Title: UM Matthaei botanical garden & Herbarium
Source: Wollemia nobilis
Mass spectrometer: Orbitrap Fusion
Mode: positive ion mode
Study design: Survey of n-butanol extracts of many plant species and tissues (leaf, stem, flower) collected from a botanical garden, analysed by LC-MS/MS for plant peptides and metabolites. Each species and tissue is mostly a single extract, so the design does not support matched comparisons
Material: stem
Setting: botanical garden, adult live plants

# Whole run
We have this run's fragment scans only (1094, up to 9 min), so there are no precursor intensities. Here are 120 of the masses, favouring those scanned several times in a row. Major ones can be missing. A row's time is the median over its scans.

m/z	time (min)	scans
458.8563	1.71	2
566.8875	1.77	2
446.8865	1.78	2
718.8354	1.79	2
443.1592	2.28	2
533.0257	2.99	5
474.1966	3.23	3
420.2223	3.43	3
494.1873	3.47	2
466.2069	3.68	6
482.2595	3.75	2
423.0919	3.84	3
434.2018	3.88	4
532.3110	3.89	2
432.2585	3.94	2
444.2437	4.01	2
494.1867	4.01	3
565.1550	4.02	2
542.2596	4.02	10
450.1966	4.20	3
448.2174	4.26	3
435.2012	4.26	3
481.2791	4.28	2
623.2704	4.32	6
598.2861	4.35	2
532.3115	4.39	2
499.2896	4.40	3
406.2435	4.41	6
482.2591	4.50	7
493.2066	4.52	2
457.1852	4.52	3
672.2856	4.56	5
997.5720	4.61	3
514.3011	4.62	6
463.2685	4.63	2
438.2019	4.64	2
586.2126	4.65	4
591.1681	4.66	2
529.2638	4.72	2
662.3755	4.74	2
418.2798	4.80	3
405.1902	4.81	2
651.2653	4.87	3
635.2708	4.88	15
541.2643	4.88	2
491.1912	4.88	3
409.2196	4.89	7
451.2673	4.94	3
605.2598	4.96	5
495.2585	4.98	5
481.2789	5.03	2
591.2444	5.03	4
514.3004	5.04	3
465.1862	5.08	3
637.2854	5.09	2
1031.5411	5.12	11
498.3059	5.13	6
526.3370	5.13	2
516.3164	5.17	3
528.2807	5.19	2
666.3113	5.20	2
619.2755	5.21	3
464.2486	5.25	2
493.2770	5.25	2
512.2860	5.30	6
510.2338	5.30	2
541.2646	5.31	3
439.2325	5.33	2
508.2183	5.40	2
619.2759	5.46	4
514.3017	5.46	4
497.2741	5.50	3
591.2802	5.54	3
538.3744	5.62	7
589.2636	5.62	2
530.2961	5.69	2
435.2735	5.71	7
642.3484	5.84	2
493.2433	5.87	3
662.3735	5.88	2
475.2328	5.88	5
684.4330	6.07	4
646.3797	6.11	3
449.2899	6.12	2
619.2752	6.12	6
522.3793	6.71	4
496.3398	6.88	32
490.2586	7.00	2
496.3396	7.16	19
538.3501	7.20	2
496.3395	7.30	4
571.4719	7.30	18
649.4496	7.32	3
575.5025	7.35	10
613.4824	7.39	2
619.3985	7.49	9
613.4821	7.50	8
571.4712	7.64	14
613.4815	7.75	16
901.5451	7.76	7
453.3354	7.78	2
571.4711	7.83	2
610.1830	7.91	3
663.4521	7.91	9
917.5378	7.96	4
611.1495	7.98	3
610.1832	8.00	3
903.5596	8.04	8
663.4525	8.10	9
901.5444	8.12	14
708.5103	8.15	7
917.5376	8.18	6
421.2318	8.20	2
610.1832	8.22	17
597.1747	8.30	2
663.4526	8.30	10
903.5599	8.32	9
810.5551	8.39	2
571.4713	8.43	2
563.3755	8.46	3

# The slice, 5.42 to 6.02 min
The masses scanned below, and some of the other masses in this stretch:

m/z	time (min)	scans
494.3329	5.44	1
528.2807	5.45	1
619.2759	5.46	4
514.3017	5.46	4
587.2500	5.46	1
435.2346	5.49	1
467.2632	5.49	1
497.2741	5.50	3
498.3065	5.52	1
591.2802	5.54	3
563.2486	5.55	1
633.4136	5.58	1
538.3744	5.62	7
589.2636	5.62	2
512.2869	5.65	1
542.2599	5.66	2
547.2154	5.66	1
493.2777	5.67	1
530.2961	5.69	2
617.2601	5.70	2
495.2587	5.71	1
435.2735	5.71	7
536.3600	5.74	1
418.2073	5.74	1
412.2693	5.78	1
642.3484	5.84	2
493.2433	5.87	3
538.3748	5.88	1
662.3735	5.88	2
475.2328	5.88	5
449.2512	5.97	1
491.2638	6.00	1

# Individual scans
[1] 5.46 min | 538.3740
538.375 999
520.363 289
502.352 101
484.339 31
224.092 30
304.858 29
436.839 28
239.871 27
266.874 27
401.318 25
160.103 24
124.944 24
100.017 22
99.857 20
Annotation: Ion formula C30H52NO7+; adduct and structure open. A better scan would help confirm this.
Assigned peaks: m/z 224.092 C11H14NO4+ | m/z 484.339 C27H48O7+• | m/z 502.352 C30H48NO5+ (loss of 2 H2O) | m/z 520.363 C30H50NO6+ (loss of H2O) | m/z 538.375 precursor

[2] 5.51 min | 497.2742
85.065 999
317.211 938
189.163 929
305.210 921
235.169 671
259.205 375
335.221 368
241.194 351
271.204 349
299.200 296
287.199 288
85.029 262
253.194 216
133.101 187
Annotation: Tentative composition C26H41O9+.
Assigned peaks: m/z 85.029 C4H5O2+ | m/z 85.065 C5H9O+ | m/z 133.101 C10H13+ | m/z 189.163 C14H21+ | m/z 235.169 C15H23O2+ | m/z 241.194 C18H25+ | m/z 253.194 C19H25+ | m/z 259.205 C18H27O+ | m/z 271.204 C19H27O+ | m/z 287.199 C19H27O2+ | m/z 299.200 C20H27O2+ | m/z 305.210 C19H29O3+ | m/z 317.211 C20H29O3+ | m/z 335.221 C20H31O4+

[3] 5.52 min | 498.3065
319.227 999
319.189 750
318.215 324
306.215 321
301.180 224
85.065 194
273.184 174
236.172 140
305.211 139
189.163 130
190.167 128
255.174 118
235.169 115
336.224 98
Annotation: Ion C26H44NO8+, likely [M+NH4]+ of C26H40O8; structure open.
Assigned peaks: m/z 85.065 C5H9O+ | m/z 189.163 C14H21+ | m/z 235.169 C15H23O2+ | m/z 255.174 C18H23O+ | m/z 273.184 C18H25O2+ | m/z 305.211 C19H29O3+ | m/z 319.189 C19H27O4+ | m/z 319.227 C20H31O3+

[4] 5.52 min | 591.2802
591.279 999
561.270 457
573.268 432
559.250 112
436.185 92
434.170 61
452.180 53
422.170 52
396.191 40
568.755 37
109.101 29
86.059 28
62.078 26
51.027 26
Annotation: Ion C32H39N4O7+, likely [M+H]+ of C32H38N4O7; structure open. A better scan would help confirm this.
Assigned peaks: m/z 109.101 C8H13+ | m/z 396.191 C22H26N3O4+ | m/z 422.170 C23H24N3O5+ | m/z 434.170 C24H24N3O5+ | m/z 436.185 C24H26N3O5+ | m/z 452.180 C24H26N3O6+ | m/z 561.270 C31H37N4O6+ (loss of CH2O) | m/z 573.268 C32H37N4O6+ (loss of H2O) | m/z 591.279 precursor

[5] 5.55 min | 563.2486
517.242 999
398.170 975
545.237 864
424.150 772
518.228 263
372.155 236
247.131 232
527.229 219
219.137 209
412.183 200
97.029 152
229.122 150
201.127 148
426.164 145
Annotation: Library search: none. Formula: undetermined. Mass differences fit H2O to 545.237, CH3NO to 518.228, CH2O2 to 517.242. Low-mass fragments fit 97.029 C5H5O2+.

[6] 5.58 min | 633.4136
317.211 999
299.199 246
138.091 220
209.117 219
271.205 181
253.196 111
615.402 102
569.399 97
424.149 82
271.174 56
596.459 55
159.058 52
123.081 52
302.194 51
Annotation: Ion formula C40H57O6+; adduct and structure open. Class: Prenol lipids.
Assigned peaks: m/z 123.081 C8H11O+ | m/z 209.117 C12H17O3+ | m/z 253.196 C19H25+ | m/z 271.205 C19H27O+ | m/z 299.199 C20H27O2+ | m/z 317.211 C20H29O3+ | m/z 569.399 C39H53O3+ (loss of CH2O2 + H2O) | m/z 615.402 C40H55O5+ (loss of H2O)

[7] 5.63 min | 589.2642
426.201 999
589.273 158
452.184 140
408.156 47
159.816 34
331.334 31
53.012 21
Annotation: Tentative composition C32H37N4O7+. A better scan would help confirm this.
Assigned peaks: m/z 426.201 C23H28N3O5+ | m/z 452.184 C29H26NO4+
Candidates for C32H36N4O7 [M+H]+, with the chance of each: CCOC(=O)C1=C(C)NC(C)=C(C(=O)OCCN2CCN(C(=O)C=Cc3ccccc3)CC2)C1c1cccc([N+](=O)[O-])c1: 0.08 | CCOC(=O)C1=C(C)NC(C)=C(C(=O)OCCCCCCOc2cc(-c3ccccc3)[nH]n2)C1c1ccccc1[N+](=O)[O-]: 0.05 | CCOC(=O)C1=C(C)NC(C)=C(C(=O)OCCCCCCOc2cc(-c3ccccc3)[nH]n2)C1c1cccc([N+](=O)[O-])c1: 0.04 | not listed: 0.83

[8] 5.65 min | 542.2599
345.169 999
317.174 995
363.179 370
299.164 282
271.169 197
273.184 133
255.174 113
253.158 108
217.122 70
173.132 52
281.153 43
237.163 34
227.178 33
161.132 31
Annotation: Ion C26H40NO11+, likely [M+NH4]+ of C26H36O11; structure open.
Assigned peaks: m/z 173.132 C13H17+ | m/z 217.122 C14H17O2+ | m/z 253.158 C18H21O+ | m/z 255.174 C18H23O+ | m/z 271.169 C18H23O2+ | m/z 273.184 C18H25O2+ | m/z 281.153 C19H21O2+ | m/z 299.164 C19H23O3+ | m/z 317.174 C19H25O4+ | m/z 345.169 C20H25O5+ | m/z 363.179 C20H27O6+

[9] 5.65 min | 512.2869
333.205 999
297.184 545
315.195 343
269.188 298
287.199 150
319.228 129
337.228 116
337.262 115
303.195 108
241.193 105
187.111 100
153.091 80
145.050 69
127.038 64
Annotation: Ion C26H42NO9+, likely [M+NH4]+ of C26H38O9; structure open. Class: Prenol lipids.
Assigned peaks: m/z 145.050 C6H9O4+ | m/z 153.091 C9H13O2+ | m/z 187.111 C13H15O+ | m/z 287.199 C19H27O2+ | m/z 303.195 C19H27O3+ | m/z 315.195 C20H27O3+ | m/z 319.228 C20H31O3+ | m/z 333.205 C20H29O4+ | m/z 337.262 C20H35NO3+•

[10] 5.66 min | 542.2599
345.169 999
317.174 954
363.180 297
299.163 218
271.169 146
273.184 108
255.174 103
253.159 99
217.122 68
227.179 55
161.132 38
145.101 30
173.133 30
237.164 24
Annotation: Ion C26H40NO11+, likely [M+NH4]+ of C26H36O11; structure open.
Assigned peaks: m/z 217.122 C14H17O2+ | m/z 227.179 C17H23+ | m/z 253.159 C18H21O+ | m/z 255.174 C18H23O+ | m/z 271.169 C18H23O2+ | m/z 273.184 C18H25O2+ | m/z 299.163 C19H23O3+ | m/z 317.174 C19H25O4+ | m/z 345.169 C20H25O5+ | m/z 363.180 C20H27O6+

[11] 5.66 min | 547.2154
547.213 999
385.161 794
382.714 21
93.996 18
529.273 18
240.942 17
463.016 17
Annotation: Appears at about the same time as scan 8, and the two masses fit one molecule, C26H36O11, as [M+NH4]+ there and [M+Na]+ here. The ion is then C26H36NaO11+.
Assigned peaks: m/z 385.161 C20H26NaO6+ | m/z 547.213 precursor

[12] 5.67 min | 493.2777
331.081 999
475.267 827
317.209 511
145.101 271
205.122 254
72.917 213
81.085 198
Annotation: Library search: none. Formula: undetermined. Mass differences fit H2O to 475.267. Low-mass fragments fit 145.101 C11H13+.

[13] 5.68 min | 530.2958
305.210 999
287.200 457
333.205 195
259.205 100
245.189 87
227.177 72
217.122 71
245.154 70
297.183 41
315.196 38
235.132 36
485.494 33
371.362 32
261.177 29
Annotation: Ion C26H44NO10+, likely [M+NH4]+ of C26H40O10; structure open.
Assigned peaks: m/z 217.122 C14H17O2+ | m/z 245.154 C16H21O2+ | m/z 245.189 C17H25O+ | m/z 259.205 C18H27O+ | m/z 287.200 C19H27O2+ | m/z 305.210 C19H29O3+ | m/z 333.205 C20H29O4+

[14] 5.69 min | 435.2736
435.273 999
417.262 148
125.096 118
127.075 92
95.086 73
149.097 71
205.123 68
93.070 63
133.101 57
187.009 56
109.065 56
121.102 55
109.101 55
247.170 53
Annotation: Tentative composition C25H39O6+.
Assigned peaks: m/z 93.070 C7H9+ | m/z 95.086 C7H11+ | m/z 109.065 C7H9O+ | m/z 109.101 C8H13+ | m/z 121.102 C9H13+ | m/z 125.096 C8H13O+ | m/z 127.075 C7H11O2+ | m/z 133.101 C10H13+ | m/z 149.097 C10H13O+ | m/z 205.123 C13H17O2+ | m/z 417.262 C25H37O5+ (loss of H2O) | m/z 435.273 precursor

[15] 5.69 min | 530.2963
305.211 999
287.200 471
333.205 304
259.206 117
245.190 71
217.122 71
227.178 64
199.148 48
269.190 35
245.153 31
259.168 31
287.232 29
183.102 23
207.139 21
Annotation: Ion C26H44NO10+, likely [M+NH4]+ of C26H40O10; structure open.
Assigned peaks: m/z 199.148 C15H19+ | m/z 217.122 C14H17O2+ | m/z 227.178 C17H23+ | m/z 245.190 C17H25O+ | m/z 259.206 C18H27O+ | m/z 287.200 C19H27O2+ | m/z 305.211 C19H29O3+ | m/z 333.205 C20H29O4+

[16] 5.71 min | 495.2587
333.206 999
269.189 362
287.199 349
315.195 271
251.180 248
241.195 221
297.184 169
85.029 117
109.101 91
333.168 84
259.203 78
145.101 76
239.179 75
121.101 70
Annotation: Elutes with scan 9, and together they fit one molecule, C26H38O9, as [M+NH4]+ there and [M+H]+ here. The ion is then C26H39O9+.
Assigned peaks: m/z 85.029 C4H5O2+ | m/z 109.101 C8H13+ | m/z 121.101 C9H13+ | m/z 145.101 C11H13+ | m/z 239.179 C18H23+ | m/z 241.195 C18H25+ | m/z 251.180 C19H23+ | m/z 269.189 C19H25O+ | m/z 287.199 C19H27O2+ | m/z 297.184 C20H25O2+ | m/z 315.195 C20H27O3+ | m/z 333.168 C19H25O5+ | m/z 333.206 C20H29O4+

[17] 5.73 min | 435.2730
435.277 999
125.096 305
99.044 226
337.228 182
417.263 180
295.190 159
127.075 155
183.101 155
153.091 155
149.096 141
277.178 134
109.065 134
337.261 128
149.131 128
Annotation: Tentative composition C25H39O6+.
Assigned peaks: m/z 99.044 C5H7O2+ | m/z 109.065 C7H9O+ | m/z 125.096 C8H13O+ | m/z 127.075 C7H11O2+ | m/z 149.096 C10H13O+ | m/z 153.091 C9H13O2+ | m/z 183.101 C10H15O3+ | m/z 277.178 C17H25O3+ | m/z 295.190 C17H27O4+ | m/z 417.263 C25H37O5+ (loss of H2O) | m/z 435.277 precursor

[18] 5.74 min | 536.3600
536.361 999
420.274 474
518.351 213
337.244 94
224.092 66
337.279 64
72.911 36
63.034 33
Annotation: Tentative composition C25H57NNaO5P2+.
Assigned peaks: m/z 420.274 C19H45NNaO3P2+ | m/z 518.351 C25H55NNaO4P2+ (loss of H2O) | m/z 536.361 precursor

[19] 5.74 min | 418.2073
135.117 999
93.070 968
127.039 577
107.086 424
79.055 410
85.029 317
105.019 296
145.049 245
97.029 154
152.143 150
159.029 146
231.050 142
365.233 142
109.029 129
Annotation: Ion C19H32NO9+, likely [M+NH4]+ of C19H28O9; structure open. Class: Prenol lipids.
Assigned peaks: m/z 79.055 C6H7+ | m/z 85.029 C4H5O2+ | m/z 93.070 C7H9+ | m/z 97.029 C5H5O2+ | m/z 105.019 C3H5O4+ | m/z 107.086 C8H11+ | m/z 109.029 C6H5O2+ | m/z 127.039 C6H7O3+ | m/z 135.117 C10H15+ | m/z 145.049 C6H9O4+ | m/z 152.143 C10H18N+ | m/z 159.029 C6H7O5+ | m/z 231.050 C9H11O7+

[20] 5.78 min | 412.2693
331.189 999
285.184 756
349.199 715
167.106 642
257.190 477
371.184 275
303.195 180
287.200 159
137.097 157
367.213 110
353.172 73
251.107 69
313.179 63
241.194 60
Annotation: Ion C22H38NO6+, likely [M+NH4]+ of C22H34O6; structure open.
Assigned peaks: m/z 137.097 C9H13O+ | m/z 167.106 C10H15O2+ | m/z 285.184 C19H25O2+ | m/z 287.200 C19H27O2+ | m/z 303.195 C19H27O3+ | m/z 313.179 C20H25O3+ | m/z 331.189 C20H27O4+ | m/z 349.199 C20H29O5+

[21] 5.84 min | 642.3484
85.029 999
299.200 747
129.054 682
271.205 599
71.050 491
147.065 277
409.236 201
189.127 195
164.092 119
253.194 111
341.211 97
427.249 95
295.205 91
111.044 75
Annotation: Ion C32H52NO12+, likely [M+NH4]+ of C32H48O12; structure open. Class: Prenol lipids.
Assigned peaks: m/z 71.050 C4H7O+ | m/z 85.029 C4H5O2+ | m/z 111.044 C6H7O2+ | m/z 129.054 C6H9O3+ | m/z 147.065 C6H11O4+ | m/z 164.092 C6H14NO4+ | m/z 189.127 C13H17O+ | m/z 253.194 C19H25+ | m/z 271.205 C19H27O+ | m/z 295.205 C21H27O+ | m/z 299.200 C20H27O2+ | m/z 341.211 C22H29O3+

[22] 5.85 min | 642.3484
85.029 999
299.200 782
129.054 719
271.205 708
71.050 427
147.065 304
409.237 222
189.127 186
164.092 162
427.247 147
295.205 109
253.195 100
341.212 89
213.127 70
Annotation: Ion C32H52NO12+, likely [M+NH4]+ of C32H48O12; structure open. Class: Prenol lipids.
Assigned peaks: m/z 71.050 C4H7O+ | m/z 85.029 C4H5O2+ | m/z 129.054 C6H9O3+ | m/z 147.065 C6H11O4+ | m/z 164.092 C6H14NO4+ | m/z 189.127 C13H17O+ | m/z 213.127 C15H17O+ | m/z 253.195 C19H25+ | m/z 271.205 C19H27O+ | m/z 295.205 C21H27O+ | m/z 299.200 C20H27O2+ | m/z 341.212 C22H29O3+

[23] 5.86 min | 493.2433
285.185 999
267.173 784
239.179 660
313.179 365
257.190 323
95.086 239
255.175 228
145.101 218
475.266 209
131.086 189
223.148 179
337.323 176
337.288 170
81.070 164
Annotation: Tentative composition C26H37O9+.
Assigned peaks: m/z 81.070 C6H9+ | m/z 95.086 C7H11+ | m/z 131.086 C10H11+ | m/z 145.101 C11H13+ | m/z 223.148 C17H19+ | m/z 239.179 C18H23+ | m/z 255.175 C18H23O+ | m/z 257.190 C18H25O+ | m/z 267.173 C19H23O+ | m/z 285.185 C19H25O2+ | m/z 313.179 C20H25O3+

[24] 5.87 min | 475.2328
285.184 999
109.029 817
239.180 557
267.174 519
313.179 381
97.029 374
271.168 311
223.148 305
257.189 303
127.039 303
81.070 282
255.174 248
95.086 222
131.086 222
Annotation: Tentative composition C26H35O8+.
Assigned peaks: m/z 81.070 C6H9+ | m/z 95.086 C7H11+ | m/z 97.029 C5H5O2+ | m/z 109.029 C6H5O2+ | m/z 127.039 C6H7O3+ | m/z 131.086 C10H11+ | m/z 223.148 C17H19+ | m/z 239.180 C18H23+ | m/z 255.174 C18H23O+ | m/z 257.189 C18H25O+ | m/z 267.174 C19H23O+ | m/z 271.168 C18H23O2+ | m/z 285.184 C19H25O2+ | m/z 313.179 C20H25O3+

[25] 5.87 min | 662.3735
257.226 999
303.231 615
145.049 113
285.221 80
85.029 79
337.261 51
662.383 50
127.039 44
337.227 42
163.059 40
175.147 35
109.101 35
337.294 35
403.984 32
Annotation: Ion C32H56NO13+, likely [M+NH4]+ of C32H52O13; structure open. Class: Prenol lipids.
Assigned peaks: m/z 85.029 C4H5O2+ | m/z 127.039 C6H7O3+ | m/z 145.049 C6H9O4+ | m/z 163.059 C6H11O5+ | m/z 257.226 C19H29+ | m/z 285.221 C20H29O+ | m/z 303.231 C20H31O2+

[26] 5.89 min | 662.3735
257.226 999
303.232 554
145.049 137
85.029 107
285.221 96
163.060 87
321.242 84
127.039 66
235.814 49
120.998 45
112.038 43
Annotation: Ion C32H56NO13+, likely [M+NH4]+ of C32H52O13; structure open. Class: Prenol lipids.
Assigned peaks: m/z 85.029 C4H5O2+ | m/z 127.039 C6H7O3+ | m/z 145.049 C6H9O4+ | m/z 163.060 C6H11O5+ | m/z 257.226 C19H29+ | m/z 285.221 C20H29O+ | m/z 303.232 C20H31O2+ | m/z 321.242 C20H33O3+

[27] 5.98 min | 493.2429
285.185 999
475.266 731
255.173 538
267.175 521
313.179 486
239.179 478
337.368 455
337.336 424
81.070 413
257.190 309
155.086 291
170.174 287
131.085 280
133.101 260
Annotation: Ion formula C26H37O9+; adduct and structure open.
Assigned peaks: m/z 81.070 C6H9+ | m/z 131.085 C10H11+ | m/z 133.101 C10H13+ | m/z 239.179 C18H23+ | m/z 255.173 C18H23O+ | m/z 257.190 C18H25O+ | m/z 267.175 C19H23O+ | m/z 285.185 C19H25O2+ | m/z 313.179 C20H25O3+

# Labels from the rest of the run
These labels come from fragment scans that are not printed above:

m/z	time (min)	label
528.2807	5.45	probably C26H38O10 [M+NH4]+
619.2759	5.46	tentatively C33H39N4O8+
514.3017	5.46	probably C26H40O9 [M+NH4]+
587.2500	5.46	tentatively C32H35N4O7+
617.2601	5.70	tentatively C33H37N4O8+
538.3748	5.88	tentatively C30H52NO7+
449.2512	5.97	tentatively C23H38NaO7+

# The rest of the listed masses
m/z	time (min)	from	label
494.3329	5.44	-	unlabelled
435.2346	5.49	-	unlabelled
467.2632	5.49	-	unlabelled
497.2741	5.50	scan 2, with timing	probably [M+H]+ of the molecule that gives 514.3017 (C26H40O9)
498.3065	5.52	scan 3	probably C26H40O8 [M+NH4]+
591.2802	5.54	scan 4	probably C32H38N4O7 [M+H]+
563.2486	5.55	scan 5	unlabelled
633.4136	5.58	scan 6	C40H57O6+
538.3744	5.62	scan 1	probably C30H52NO7+
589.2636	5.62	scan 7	tentatively C32H37N4O7+
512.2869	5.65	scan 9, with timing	probably [M+NH4]+ of the molecule that gives 495.2587 (C26H38O9)
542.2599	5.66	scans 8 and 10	probably C26H36O11 [M+NH4]+
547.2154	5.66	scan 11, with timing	probably [M+Na]+ of the molecule that gives 542.2599 (C26H36O11)
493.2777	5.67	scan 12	unlabelled
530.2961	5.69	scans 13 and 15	probably C26H40O10 [M+NH4]+
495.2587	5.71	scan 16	probably C26H38O9 [M+H]+
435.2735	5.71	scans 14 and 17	tentatively C25H39O6+
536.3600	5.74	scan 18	tentatively C25H57NNaO5P2+
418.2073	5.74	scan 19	probably C19H28O9 [M+NH4]+
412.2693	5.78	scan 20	probably C22H34O6 [M+NH4]+
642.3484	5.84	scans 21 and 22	probably C32H48O12 [M+NH4]+
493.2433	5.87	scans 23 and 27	tentatively C26H37O9+
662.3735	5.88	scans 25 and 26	probably C32H52O13 [M+NH4]+
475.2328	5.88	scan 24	tentatively C26H35O8+
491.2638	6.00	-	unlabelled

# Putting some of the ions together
- At 5.46 min, 2 masses probably come from one molecule, C26H40O9: 514.3017 [M+NH4]+ and 497.2741 [M+H]+.
- At 5.66 min, 2 masses probably come from one molecule, C26H36O11: 542.2599 [M+NH4]+ and 547.2154 [M+Na]+.
- At 5.71 min, 2 masses probably come from one molecule, C26H38O9: 495.2587 [M+H]+ and 512.2869 [M+NH4]+.